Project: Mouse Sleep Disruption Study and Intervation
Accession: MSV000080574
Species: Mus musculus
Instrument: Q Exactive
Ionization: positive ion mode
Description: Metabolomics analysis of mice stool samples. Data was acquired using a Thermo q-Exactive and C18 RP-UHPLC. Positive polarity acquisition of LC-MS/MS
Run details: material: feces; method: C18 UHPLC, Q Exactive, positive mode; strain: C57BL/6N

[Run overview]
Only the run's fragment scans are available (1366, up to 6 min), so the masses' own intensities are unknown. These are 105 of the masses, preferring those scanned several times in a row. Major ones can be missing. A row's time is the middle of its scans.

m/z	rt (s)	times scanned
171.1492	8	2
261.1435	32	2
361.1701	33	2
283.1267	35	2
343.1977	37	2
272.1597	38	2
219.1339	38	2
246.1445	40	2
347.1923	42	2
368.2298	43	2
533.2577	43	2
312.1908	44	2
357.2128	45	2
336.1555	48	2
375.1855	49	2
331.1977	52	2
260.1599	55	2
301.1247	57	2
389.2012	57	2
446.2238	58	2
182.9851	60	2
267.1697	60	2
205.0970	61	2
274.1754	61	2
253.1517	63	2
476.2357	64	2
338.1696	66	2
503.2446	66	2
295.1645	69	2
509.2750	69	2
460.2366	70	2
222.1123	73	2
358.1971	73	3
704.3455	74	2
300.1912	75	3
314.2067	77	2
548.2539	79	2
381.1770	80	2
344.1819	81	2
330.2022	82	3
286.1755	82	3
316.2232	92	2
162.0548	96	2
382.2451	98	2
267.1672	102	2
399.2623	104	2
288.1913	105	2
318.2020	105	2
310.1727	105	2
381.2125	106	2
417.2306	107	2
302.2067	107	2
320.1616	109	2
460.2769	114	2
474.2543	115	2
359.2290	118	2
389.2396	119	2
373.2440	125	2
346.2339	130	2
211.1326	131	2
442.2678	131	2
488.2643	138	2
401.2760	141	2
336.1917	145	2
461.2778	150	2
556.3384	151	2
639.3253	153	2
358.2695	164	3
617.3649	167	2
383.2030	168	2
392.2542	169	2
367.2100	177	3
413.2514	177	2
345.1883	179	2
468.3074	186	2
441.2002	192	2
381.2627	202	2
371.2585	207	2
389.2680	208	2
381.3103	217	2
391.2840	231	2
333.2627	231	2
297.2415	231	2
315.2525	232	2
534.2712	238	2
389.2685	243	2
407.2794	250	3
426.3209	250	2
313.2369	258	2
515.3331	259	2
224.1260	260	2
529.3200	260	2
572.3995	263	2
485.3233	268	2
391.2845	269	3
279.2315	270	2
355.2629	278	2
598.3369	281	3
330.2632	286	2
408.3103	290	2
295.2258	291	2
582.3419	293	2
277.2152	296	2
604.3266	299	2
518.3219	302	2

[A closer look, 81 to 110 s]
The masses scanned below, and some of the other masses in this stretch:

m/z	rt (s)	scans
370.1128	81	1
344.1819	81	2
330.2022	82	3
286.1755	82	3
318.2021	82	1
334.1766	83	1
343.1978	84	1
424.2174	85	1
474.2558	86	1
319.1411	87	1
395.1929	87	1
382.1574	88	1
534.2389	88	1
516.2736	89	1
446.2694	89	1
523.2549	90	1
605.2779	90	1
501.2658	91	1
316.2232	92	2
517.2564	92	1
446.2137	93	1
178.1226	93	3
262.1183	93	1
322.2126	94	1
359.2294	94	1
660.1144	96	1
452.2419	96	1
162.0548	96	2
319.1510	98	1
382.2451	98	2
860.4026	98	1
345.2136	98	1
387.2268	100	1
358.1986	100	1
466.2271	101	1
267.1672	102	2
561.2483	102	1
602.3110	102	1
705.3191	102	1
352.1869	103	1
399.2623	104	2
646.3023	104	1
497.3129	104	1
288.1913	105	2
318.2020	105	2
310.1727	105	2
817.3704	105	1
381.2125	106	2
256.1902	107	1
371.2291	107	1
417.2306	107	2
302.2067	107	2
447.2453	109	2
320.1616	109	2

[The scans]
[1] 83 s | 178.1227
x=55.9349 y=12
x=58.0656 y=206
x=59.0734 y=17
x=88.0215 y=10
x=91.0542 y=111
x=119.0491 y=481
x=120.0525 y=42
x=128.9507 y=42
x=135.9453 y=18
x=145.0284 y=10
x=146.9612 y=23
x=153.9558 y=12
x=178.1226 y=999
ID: [M]+ of C11H16NO, probably trimethyl(phenacyl)azanium, C[N+](C)(C)CC(=O)c1ccccc1. A better scan would help confirm this.
Fragment ions:
58.0656: C3H8N+ dimethyliminium
91.0542: C7H7+ (loss of C4H9NO)
119.0491: C8H7O+ (loss of C3H9N)
178.1226: C11H16NO+ precursor
Structure candidates for C11H16NO [M]+, most likely first:
72% trimethyl(phenacyl)azanium, C[N+](C)(C)CC(=O)c1ccccc1
28% other

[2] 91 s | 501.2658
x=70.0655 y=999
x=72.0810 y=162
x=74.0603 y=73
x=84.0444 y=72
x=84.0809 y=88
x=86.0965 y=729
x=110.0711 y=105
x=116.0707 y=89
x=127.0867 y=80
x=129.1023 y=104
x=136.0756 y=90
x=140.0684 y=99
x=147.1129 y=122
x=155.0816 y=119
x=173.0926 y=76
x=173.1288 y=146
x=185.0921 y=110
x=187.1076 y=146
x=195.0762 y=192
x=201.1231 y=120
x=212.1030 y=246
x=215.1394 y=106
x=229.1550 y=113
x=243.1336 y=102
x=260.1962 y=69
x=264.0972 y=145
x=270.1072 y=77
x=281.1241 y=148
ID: Tentative composition C21H37N6O8+. This ion alone may not settle the call.
Fragment ions:
70.0655: C4H8N+
72.0810: C4H10N+
74.0603: C3H8NO+
84.0444: C4H6NO+
84.0809: C5H10N+
86.0965: C5H12N+
110.0711: C5H8N3+
116.0707: C5H10NO2+
127.0867: C6H11N2O+
129.1023: C6H13N2O+
136.0756: C8H10NO+
147.1129: C6H15N2O2+
155.0816: C7H11N2O2+
173.0926: C7H13N2O3+
173.1288: C8H17N2O2+
185.0921: C8H13N2O3+
187.1076: C8H15N2O3+
195.0762: C9H11N2O3+
201.1231: C9H17N2O3+
212.1030: C9H14N3O3+
215.1394: C10H19N2O3+
229.1550: C11H21N2O3+
243.1336: C11H19N2O4+
260.1962: C12H26N3O3+
264.0972: C12H14N3O4+
270.1072: C11H16N3O5+

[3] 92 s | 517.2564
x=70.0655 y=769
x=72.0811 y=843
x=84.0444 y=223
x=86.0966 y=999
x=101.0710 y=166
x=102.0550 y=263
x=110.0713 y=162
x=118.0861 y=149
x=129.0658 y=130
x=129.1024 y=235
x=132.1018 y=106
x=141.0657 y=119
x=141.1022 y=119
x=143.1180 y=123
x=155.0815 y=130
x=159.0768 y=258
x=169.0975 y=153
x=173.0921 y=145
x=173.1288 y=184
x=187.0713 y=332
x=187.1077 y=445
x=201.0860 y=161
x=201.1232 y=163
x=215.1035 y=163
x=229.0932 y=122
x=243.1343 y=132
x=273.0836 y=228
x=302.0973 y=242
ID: Fragments with one fitting formula: 155.0815 C7H11N2O2+, 143.1180 C7H15N2O+, 141.1022 C7H13N2O+, 141.0657 C6H9N2O2+, 129.1024 C6H13N2O+, 129.0658 C5H9N2O2+, 118.0861 C5H12NO2+, 102.0550 C4H8NO2+, 101.0710 C4H9N2O+, 86.0966 C5H12N+, 84.0444 C4H6NO+, 72.0811 C4H10N+, 70.0655 C4H8N+. Possible markers: 86.0966 (leucine or isoleucine immonium), 84.0444 (glutamate or glutamine fragment), 70.0655 (proline immonium).

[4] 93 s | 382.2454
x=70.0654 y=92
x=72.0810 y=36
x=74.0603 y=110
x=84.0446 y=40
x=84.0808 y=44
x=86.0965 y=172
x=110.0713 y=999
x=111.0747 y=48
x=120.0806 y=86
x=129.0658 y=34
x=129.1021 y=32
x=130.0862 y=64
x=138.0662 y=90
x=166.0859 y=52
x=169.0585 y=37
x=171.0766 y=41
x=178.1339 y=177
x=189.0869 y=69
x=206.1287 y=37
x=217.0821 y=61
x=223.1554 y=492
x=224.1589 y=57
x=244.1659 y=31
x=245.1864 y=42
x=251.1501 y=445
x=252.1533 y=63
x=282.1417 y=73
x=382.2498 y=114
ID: C18H32N5O4+; most likely C18H31N5O4 as [M+H]+. No structure assigned. Class: Polypeptides.
Fragment ions:
70.0654: C4H8N+
74.0603: C3H8NO+
84.0446: C4H6NO+
84.0808: C5H10N+
86.0965: C5H12N+
110.0713: C5H8N3+
130.0862: C6H12NO2+
138.0662: C6H8N3O+
166.0859: C9H12NO2+
171.0766: C7H11N2O3+
178.1339: C10H16N3+
189.0869: C7H13N2O4+
223.1554: C11H19N4O+
245.1864: C12H25N2O3+
251.1501: C12H19N4O2+
Structure candidates for C18H31N5O4 [M+H]+, most likely first:
16% CC(C)CC(NC(=O)C(CC(C)C)NC(=O)C(N)Cc1cnc[nH]1)C(=O)O
8% CCC(C)C(NC(=O)C(CC(C)C)NC(=O)C(N)Cc1cnc[nH]1)C(=O)O
8% CCC(C)C(NC(=O)C(NC(=O)C(N)Cc1cnc[nH]1)C(C)CC)C(=O)O
6% CCC(C)C(NC(=O)C(N)Cc1cnc[nH]1)C(=O)NC(CC(C)C)C(=O)O
62% other

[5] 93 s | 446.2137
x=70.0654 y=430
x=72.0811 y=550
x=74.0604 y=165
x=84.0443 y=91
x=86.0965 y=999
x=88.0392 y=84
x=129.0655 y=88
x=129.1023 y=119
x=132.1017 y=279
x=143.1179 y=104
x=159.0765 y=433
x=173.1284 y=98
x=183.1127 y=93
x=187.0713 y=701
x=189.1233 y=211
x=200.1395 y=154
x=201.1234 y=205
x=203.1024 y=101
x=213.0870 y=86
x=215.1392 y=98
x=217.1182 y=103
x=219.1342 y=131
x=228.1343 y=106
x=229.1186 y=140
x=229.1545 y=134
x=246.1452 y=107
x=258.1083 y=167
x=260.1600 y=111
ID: Tentative formulas, best first: C19H32N3O9+, score 0.15; C20H36N3O4S2+, score 0.12. Fragments with one fitting formula: 159.0765 C6H11N2O3+, 143.1179 C7H15N2O+, 129.1023 C6H13N2O+, 129.0655 C5H9N2O2+, 88.0392 C3H6NO2+, 86.0965 C5H12N+, 84.0443 C4H6NO+, 74.0604 C3H8NO+, 72.0811 C4H10N+, 70.0654 C4H8N+. Possible markers: 86.0965 (leucine or isoleucine immonium), 70.0654 (proline immonium).

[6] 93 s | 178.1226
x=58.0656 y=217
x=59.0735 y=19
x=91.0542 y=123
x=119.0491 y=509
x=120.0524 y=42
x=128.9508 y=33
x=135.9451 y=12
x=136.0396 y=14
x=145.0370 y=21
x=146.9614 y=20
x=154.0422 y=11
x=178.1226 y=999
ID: [M]+ of C11H16NO, probably trimethyl(phenacyl)azanium, C[N+](C)(C)CC(=O)c1ccccc1. A better scan would help confirm this.
Fragment ions:
58.0656: C3H8N+ dimethyliminium
91.0542: C7H7+ (loss of C4H9NO)
119.0491: C8H7O+ (loss of C3H9N)
178.1226: C11H16NO+ precursor
Structure candidates for C11H16NO [M]+, most likely first:
72% trimethyl(phenacyl)azanium, C[N+](C)(C)CC(=O)c1ccccc1
28% other

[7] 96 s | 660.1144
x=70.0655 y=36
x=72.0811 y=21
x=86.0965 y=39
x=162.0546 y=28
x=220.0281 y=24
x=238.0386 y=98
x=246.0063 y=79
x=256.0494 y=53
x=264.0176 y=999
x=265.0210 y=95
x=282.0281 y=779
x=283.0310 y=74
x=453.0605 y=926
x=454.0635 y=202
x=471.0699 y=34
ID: Tentative formulas, best first: C25H30N3O14S2+, score 0.10.

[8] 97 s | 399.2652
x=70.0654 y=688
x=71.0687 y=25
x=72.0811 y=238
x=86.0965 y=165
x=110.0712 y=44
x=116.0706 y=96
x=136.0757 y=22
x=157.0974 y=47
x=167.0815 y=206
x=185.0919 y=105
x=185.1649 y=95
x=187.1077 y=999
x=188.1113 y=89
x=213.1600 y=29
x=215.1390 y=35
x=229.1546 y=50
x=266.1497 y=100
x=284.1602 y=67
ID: Tentative formulas, best first: C24H35N2O3+, score 0.09. Fragments with one fitting formula: 167.0815 C8H11N2O2+, 116.0706 C5H10NO2+, 86.0965 C5H12N+, 72.0811 C4H10N+, 70.0654 C4H8N+. Possible markers: 86.0965 (leucine or isoleucine immonium), 70.0654 (proline immonium).

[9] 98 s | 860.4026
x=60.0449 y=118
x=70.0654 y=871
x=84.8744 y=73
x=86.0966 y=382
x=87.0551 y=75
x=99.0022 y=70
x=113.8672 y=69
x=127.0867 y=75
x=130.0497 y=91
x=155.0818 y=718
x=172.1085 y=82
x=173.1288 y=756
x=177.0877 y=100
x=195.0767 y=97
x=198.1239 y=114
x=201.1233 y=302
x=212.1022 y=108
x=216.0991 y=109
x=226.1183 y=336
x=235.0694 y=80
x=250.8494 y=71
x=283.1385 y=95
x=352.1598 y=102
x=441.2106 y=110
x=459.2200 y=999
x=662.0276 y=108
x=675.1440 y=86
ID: Fragments with one fitting formula: 130.0497 C5H8NO3+, 127.0867 C6H11N2O+, 87.0551 C3H7N2O+, 86.0966 C5H12N+, 70.0654 C4H8N+, 60.0449 C2H6NO+. Possible markers: 86.0966 (leucine or isoleucine immonium), 70.0654 (proline immonium).

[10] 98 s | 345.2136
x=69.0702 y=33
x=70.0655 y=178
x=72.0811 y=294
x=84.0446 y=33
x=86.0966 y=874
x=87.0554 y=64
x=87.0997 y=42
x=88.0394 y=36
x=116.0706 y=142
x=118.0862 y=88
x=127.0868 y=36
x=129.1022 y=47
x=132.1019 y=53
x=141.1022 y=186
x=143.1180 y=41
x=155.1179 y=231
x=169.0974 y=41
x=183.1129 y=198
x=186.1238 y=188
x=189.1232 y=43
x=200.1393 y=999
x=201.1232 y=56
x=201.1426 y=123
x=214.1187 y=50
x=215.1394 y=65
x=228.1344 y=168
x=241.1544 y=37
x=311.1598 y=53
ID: Tentatively Asn-Ile-Val, CCC(C)C(NC(=O)C(N)CC(N)=O)C(=O)NC(C(=O)O)C(C)C or a related isomer (C15H28N4O5, [M+H]+).
Fragment ions:
70.0655: C4H8N+
72.0811: C4H10N+
86.0966: C5H12N+
87.0554: C3H7N2O+
116.0706: C5H10NO2+
118.0862: C5H12NO2+
129.1022: C6H13N2O+
132.1019: C6H14NO2+
141.1022: C7H13N2O+
143.1180: C7H15N2O+
155.1179: C8H15N2O+
169.0974: C8H13N2O2+
183.1129: C9H15N2O2+
186.1238: C8H16N3O2+
189.1232: C8H17N2O3+
200.1393: C9H18N3O2+
201.1232: C9H17N2O3+
214.1187: C9H16N3O3+
215.1394: C10H19N2O3+
228.1344: C10H18N3O3+
Structure candidates for C15H28N4O5 [M+H]+, most likely first:
29% Asn-Ile-Val, CCC(C)C(NC(=O)C(N)CC(N)=O)C(=O)NC(C(=O)O)C(C)C
7% Asn-Leu-Val, CC(C)CC(NC(=O)C(N)CC(N)=O)C(=O)NC(C(=O)O)C(C)C
64% other

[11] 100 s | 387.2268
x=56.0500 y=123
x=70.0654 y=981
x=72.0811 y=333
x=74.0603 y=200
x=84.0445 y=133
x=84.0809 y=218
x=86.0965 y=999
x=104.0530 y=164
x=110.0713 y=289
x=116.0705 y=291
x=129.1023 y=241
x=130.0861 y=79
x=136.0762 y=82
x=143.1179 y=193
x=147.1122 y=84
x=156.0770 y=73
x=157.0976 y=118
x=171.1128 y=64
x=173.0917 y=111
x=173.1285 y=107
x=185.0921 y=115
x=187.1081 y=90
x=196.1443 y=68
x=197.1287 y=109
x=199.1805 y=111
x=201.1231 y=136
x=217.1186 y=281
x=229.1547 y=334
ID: Tentative formulas, best first: C22H31N2O4+, score 0.49. Fragments with one fitting formula: 173.0917 C7H13N2O3+, 147.1122 C6H15N2O2+, 143.1179 C7H15N2O+, 136.0762 C8H10NO+, 129.1023 C6H13N2O+, 116.0705 C5H10NO2+, 86.0965 C5H12N+, 84.0809 C5H10N+, 84.0445 C4H6NO+, 74.0603 C3H8NO+, 72.0811 C4H10N+, 70.0654 C4H8N+, 56.0500 C3H6N+. Possible markers: 86.0965 (leucine or isoleucine immonium), 84.0809 (lysine or pipecolate immonium), 70.0654 (proline immonium).

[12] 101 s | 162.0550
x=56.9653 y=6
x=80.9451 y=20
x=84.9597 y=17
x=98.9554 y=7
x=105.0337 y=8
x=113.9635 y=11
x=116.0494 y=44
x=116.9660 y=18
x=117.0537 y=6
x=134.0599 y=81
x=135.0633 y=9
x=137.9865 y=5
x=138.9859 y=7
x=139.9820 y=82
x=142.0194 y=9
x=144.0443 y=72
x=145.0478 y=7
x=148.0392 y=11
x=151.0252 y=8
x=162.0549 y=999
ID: C9H8NO2+; most likely C9H7NO2 as [M+H]+. No structure assigned.
Fragment ions:
105.0337: C7H5O+ (loss of C2H3NO)
116.0494: C8H6N+ (loss of CH2O2)
134.0599: C8H8NO+ (loss of CO)
144.0443: C9H6NO+ (loss of H2O)
148.0392: C8H6NO2+ (loss of CH2)
162.0549: C9H8NO2+ precursor
Structure candidates for C9H7NO2 [M+H]+, most likely first:
13% 2,4-Quinolinediol, Oc1cc(O)c2ccccc2n1
4% 2,3-dihydroisoquinoline-1,4-dione, O=C1CNC(=O)c2ccccc21
3% quinoline-2,6-diol, Oc1ccc2nc(O)ccc2c1
3% 1,2-dihydroisoquinoline-3,4-dione, O=C1NCc2ccccc2C1=O
77% other

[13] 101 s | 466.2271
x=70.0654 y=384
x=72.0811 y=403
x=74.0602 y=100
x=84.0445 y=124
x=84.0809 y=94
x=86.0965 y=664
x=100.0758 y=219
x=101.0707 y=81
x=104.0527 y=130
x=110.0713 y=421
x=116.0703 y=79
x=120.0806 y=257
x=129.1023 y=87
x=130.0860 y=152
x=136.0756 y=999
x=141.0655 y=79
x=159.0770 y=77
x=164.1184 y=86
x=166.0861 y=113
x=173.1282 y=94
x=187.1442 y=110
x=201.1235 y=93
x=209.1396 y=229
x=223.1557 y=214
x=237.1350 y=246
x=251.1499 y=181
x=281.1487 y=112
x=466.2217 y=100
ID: C19H33N5NaO7+; most likely C19H33N5O7 as [M+Na]+. No structure assigned. This ion alone may not settle the call.
Fragment ions:
70.0654: C4H8N+
72.0811: C4H10N+
74.0602: C3H8NO+
84.0445: C4H6NO+
84.0809: C5H10N+
86.0965: C5H12N+
100.0758: C5H10NO+
101.0707: C4H9N2O+
110.0713: C5H8N3+
116.0703: C5H10NO2+
129.1023: C6H13N2O+
130.0860: C6H12NO2+
136.0756: C8H10NO+
141.0655: C6H9N2O2+
164.1184: C9H14N3+
166.0861: C9H12NO2+
173.1282: C8H17N2O2+
187.1442: C9H19N2O2+
201.1235: C9H17N2O3+
209.1396: C10H17N4O+
223.1557: C11H19N4O+
281.1487: C14H21N2O4+
466.2217: C19H33N5NaO7+ precursor

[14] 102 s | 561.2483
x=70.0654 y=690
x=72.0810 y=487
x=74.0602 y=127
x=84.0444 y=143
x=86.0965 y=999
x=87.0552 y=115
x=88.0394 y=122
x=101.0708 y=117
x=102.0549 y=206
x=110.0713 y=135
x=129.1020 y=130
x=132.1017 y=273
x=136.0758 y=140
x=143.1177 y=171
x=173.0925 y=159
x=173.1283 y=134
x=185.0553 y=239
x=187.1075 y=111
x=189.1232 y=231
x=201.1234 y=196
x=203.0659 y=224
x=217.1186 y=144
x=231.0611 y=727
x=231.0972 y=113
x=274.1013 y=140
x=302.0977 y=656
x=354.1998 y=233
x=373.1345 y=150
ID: C22H37N6O11+; most likely C22H36N6O11 as [M+H]+. No structure assigned.
Fragment ions:
70.0654: C4H8N+
72.0810: C4H10N+
74.0602: C3H8NO+
84.0444: C4H6NO+
86.0965: C5H12N+
87.0552: C3H7N2O+
88.0394: C3H6NO2+
101.0708: C4H9N2O+
102.0549: C4H8NO2+
110.0713: C5H8N3+
129.1020: C6H13N2O+
132.1017: C6H14NO2+
136.0758: C8H10NO+
143.1177: C7H15N2O+
173.0925: C7H13N2O3+
173.1283: C8H17N2O2+
185.0553: C7H9N2O4+
187.1075: C8H15N2O3+
189.1232: C8H17N2O3+
201.1234: C9H17N2O3+
203.0659: C7H11N2O5+
231.0972: C9H15N2O5+
302.0977: C11H16N3O7+
373.1345: C14H21N4O8+

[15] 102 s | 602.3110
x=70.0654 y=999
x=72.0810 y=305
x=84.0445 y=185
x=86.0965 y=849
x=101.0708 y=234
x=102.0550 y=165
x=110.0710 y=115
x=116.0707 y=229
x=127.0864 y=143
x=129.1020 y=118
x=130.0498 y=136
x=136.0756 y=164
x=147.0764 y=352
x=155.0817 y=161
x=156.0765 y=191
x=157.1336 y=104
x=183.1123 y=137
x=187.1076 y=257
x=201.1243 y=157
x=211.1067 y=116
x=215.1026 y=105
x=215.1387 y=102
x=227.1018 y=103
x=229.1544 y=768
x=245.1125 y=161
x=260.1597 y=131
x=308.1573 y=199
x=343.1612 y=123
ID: Fragments with one fitting formula: 157.1336 C8H17N2O+, 156.0765 C6H10N3O2+, 147.0764 C5H11N2O3+, 130.0498 C5H8NO3+, 116.0707 C5H10NO2+, 110.0710 C5H8N3+, 102.0550 C4H8NO2+, 101.0708 C4H9N2O+, 86.0965 C5H12N+, 84.0445 C4H6NO+, 72.0810 C4H10N+, 70.0654 C4H8N+. Possible markers: 86.0965 (leucine or isoleucine immonium), 84.0445 (glutamate or glutamine fragment), 70.0654 (proline immonium).

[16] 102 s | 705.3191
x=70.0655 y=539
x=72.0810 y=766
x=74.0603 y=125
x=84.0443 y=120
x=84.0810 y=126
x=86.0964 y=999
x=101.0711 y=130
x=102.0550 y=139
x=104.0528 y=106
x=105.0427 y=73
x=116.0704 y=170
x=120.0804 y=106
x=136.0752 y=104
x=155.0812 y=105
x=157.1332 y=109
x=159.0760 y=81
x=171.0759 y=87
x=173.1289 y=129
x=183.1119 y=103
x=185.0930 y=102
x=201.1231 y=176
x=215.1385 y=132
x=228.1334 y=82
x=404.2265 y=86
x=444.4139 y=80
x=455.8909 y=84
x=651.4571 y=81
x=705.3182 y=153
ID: Fragments with one fitting formula: 171.0759 C7H11N2O3+, 159.0760 C6H11N2O3+, 116.0704 C5H10NO2+, 102.0550 C4H8NO2+, 101.0711 C4H9N2O+, 86.0964 C5H12N+, 84.0810 C5H10N+, 84.0443 C4H6NO+, 74.0603 C3H8NO+, 72.0810 C4H10N+, 70.0655 C4H8N+. Possible markers: 86.0964 (leucine or isoleucine immonium), 70.0655 (proline immonium).

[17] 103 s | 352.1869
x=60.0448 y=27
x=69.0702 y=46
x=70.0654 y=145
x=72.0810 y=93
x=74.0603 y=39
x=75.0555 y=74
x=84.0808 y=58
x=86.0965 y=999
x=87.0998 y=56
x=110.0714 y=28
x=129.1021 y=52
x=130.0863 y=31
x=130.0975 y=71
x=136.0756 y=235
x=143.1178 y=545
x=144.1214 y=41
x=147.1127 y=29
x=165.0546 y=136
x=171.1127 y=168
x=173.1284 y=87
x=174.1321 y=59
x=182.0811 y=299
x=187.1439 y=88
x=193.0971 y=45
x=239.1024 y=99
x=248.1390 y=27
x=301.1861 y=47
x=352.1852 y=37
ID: C17H26N3O5+; most likely C17H25N3O5 as [M+H]+. No structure assigned.
Fragment ions:
69.0702: C5H9+
70.0654: C4H8N+
72.0810: C4H10N+
75.0555: C2H7N2O+
84.0808: C5H10N+
86.0965: C5H12N+
129.1021: C6H13N2O+
130.0975: C5H12N3O+
136.0756: C8H10NO+
143.1178: C7H15N2O+
165.0546: C9H9O3+
171.1127: C8H15N2O2+
173.1284: C8H17N2O2+
182.0811: C9H12NO3+
187.1439: C9H19N2O2+
193.0971: C10H13N2O2+
239.1024: C11H15N2O4+
352.1852: C17H26N3O5+ precursor
Structure candidates for C17H25N3O5 [M+H]+, most likely first:
7% Gly-Leu-Tyr, CC(C)CC(NC(=O)CN)C(=O)NC(Cc1ccc(O)cc1)C(=O)O
6% Gly-Ile-Tyr, CCC(C)C(NC(=O)CN)C(=O)NC(Cc1ccc(O)cc1)C(=O)O
6% Ile-Gly-Tyr, CCC(C)C(N)C(=O)NCC(=O)NC(Cc1ccc(O)cc1)C(=O)O
5% Leu-Gly-Tyr, CC(C)CC(N)C(=O)NCC(=O)NC(Cc1ccc(O)cc1)C(=O)O
76% other

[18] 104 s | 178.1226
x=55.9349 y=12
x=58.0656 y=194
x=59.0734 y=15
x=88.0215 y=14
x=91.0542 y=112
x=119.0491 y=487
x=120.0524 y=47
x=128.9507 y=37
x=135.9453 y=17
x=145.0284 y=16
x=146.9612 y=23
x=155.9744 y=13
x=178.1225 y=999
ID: [M]+ of C11H16NO, probably trimethyl(phenacyl)azanium, C[N+](C)(C)CC(=O)c1ccccc1. A better scan would help confirm this.
Fragment ions:
58.0656: C3H8N+ dimethyliminium
91.0542: C7H7+ (loss of C4H9NO)
119.0491: C8H7O+ (loss of C3H9N)
178.1225: C11H16NO+ precursor
Structure candidates for C11H16NO [M]+, most likely first:
72% trimethyl(phenacyl)azanium, C[N+](C)(C)CC(=O)c1ccccc1
28% other

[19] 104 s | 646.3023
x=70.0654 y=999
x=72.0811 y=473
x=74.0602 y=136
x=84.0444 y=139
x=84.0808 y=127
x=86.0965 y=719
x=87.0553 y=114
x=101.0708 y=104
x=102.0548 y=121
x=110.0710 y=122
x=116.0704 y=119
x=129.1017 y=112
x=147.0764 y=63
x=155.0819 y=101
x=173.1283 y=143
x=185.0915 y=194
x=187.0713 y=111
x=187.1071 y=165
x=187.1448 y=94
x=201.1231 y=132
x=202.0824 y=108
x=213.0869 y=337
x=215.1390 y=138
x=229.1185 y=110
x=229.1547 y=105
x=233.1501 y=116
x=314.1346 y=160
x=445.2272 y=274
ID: C26H44N7O12+; most likely C26H43N7O12 as [M+H]+. No structure assigned.
Fragment ions:
70.0654: C4H8N+
72.0811: C4H10N+
74.0602: C3H8NO+
84.0444: C4H6NO+
84.0808: C5H10N+
86.0965: C5H12N+
87.0553: C3H7N2O+
101.0708: C4H9N2O+
102.0548: C4H8NO2+
110.0710: C5H8N3+
116.0704: C5H10NO2+
129.1017: C6H13N2O+
147.0764: C5H11N2O3+
155.0819: C7H11N2O2+
173.1283: C8H17N2O2+
185.0915: C8H13N2O3+
187.0713: C7H11N2O4+
187.1071: C8H15N2O3+
187.1448: C9H19N2O2+
201.1231: C9H17N2O3+
213.0869: C9H13N2O4+
215.1390: C10H19N2O3+
229.1547: C11H21N2O3+

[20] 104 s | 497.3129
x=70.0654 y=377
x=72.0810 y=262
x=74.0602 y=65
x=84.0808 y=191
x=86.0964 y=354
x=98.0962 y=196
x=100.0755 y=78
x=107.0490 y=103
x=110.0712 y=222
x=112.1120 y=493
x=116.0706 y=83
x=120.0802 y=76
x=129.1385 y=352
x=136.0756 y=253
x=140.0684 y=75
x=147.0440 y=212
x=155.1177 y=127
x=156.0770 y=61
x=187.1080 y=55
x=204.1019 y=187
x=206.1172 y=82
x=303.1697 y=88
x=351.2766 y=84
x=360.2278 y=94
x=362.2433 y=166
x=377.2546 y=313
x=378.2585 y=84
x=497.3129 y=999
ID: C28H41N4O4+; most likely C28H40N4O4 as [M+H]+. No structure assigned. A better scan would help confirm this.
Fragment ions:
70.0654: C4H8N+
72.0810: C4H10N+
74.0602: C3H8NO+
84.0808: C5H10N+
86.0964: C5H12N+
98.0962: C6H12N+
100.0755: C5H10NO+
107.0490: C7H7O+
110.0712: C5H8N3+
112.1120: C7H14N+
116.0706: C5H10NO2+
129.1385: C7H17N2+
136.0756: C8H10NO+
140.0684: C5H8N4O+•
147.0440: C9H7O2+
155.1177: C8H15N2O+
156.0770: C6H10N3O2+
187.1080: C8H15N2O3+
204.1019: C12H14NO2+
206.1172: C12H16NO2+
303.1697: C17H23N2O3+
360.2278: C20H30N3O3+
362.2433: C20H32N3O3+
377.2546: C20H33N4O3+
497.3129: C28H41N4O4+ precursor
Structure candidates for C28H40N4O4 [M+H]+, most likely first:
16% O=C1CC(c2ccc(O)cc2)NCCCNCCCCN(C(=O)CCc2ccc(O)cc2)CCCN1 (in silico)
84% other

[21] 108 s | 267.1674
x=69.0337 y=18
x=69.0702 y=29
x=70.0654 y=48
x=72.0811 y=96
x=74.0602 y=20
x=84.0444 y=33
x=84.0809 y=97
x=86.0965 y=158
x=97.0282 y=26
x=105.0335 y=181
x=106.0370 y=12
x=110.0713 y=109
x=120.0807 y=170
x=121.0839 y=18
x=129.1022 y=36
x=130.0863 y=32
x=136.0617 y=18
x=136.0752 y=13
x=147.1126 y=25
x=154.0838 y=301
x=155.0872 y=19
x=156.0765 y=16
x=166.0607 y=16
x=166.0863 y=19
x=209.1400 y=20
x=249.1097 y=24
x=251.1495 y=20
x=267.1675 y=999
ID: C12H24N2NaO3+; most likely C12H24N2O3 as [M+Na]+. No structure assigned. Class: Carboxylic acids and derivatives.
Fragment ions:
69.0337: C4H5O+
69.0702: C5H9+
70.0654: C4H8N+
72.0811: C4H10N+
74.0602: C3H8NO+
84.0444: C4H6NO+
84.0809: C5H10N+
86.0965: C5H12N+
97.0282: C5H5O2+
105.0335: C7H5O+
129.1022: C6H13N2O+
130.0863: C6H12NO2+
136.0752: C8H10NO+
147.1126: C6H15N2O2+
154.0838: C6H13NNaO2+
166.0863: C9H12NO2+
267.1675: C12H24N2NaO3+ precursor
Structure candidates for C12H24N2O3 [M+Na]+, most likely first:
6% Isoleucylisoleucine, CCC(C)C(N)C(=O)NC(C(=O)O)C(C)CC
4% H-Ile-Leu-OH, CCC(C)C(N)C(=O)NC(CC(C)C)C(=O)O
4% Leucylleucine, CC(C)CC(N)C(=O)NC(CC(C)C)C(=O)O
86% other

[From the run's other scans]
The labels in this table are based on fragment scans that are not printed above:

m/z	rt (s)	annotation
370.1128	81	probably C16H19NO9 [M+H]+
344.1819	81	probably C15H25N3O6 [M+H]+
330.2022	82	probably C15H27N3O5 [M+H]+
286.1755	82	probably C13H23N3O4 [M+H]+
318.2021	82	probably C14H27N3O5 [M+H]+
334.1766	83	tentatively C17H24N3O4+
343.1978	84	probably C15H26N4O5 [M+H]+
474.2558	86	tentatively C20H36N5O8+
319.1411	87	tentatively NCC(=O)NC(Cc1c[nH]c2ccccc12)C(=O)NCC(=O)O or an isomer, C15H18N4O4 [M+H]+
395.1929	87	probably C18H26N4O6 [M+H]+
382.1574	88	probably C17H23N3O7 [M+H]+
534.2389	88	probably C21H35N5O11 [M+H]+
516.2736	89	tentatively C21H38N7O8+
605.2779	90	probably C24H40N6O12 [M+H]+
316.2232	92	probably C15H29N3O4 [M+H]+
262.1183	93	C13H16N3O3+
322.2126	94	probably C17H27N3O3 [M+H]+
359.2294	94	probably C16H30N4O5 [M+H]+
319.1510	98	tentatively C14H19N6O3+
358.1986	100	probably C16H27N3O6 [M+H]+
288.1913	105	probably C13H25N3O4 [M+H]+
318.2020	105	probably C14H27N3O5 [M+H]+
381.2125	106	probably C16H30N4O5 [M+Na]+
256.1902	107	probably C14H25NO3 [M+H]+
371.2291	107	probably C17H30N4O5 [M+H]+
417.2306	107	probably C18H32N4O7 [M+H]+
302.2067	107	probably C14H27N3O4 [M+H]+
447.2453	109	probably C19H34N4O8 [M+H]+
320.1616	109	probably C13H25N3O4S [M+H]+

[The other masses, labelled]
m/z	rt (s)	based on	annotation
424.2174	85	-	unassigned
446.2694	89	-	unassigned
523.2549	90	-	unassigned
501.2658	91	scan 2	tentatively C21H37N6O8+
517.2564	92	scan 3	unassigned
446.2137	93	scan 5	unassigned
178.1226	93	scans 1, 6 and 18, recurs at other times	likely trimethyl(phenacyl)azanium, C11H16NO [M]+ (perhaps background, or a peak's tail)
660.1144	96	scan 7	unassigned
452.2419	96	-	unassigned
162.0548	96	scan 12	probably C9H7NO2 [M+H]+
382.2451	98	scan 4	probably C18H31N5O4 [M+H]+
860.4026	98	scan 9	unassigned
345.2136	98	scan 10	tentatively Asn-Ile-Val or an isomer, C15H28N4O5 [M+H]+
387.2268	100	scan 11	unassigned
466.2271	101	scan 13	probably C19H33N5O7 [M+Na]+
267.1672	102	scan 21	probably C12H24N2O3 [M+Na]+
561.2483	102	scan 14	probably C22H36N6O11 [M+H]+
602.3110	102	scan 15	unassigned
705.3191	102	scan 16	unassigned
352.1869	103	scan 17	probably C17H25N3O5 [M+H]+
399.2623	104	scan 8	unassigned
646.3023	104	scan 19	probably C26H43N7O12 [M+H]+
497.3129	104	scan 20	probably C28H40N4O4 [M+H]+
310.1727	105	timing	probably [M+Na]+ of the molecule that gives 288.1913 (C13H25N3O4)
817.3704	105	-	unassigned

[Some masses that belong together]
- At 105 s, 2 masses probably come from one molecule, C13H25N3O4: 288.1913 [M+H]+ and 310.1727 [M+Na]+.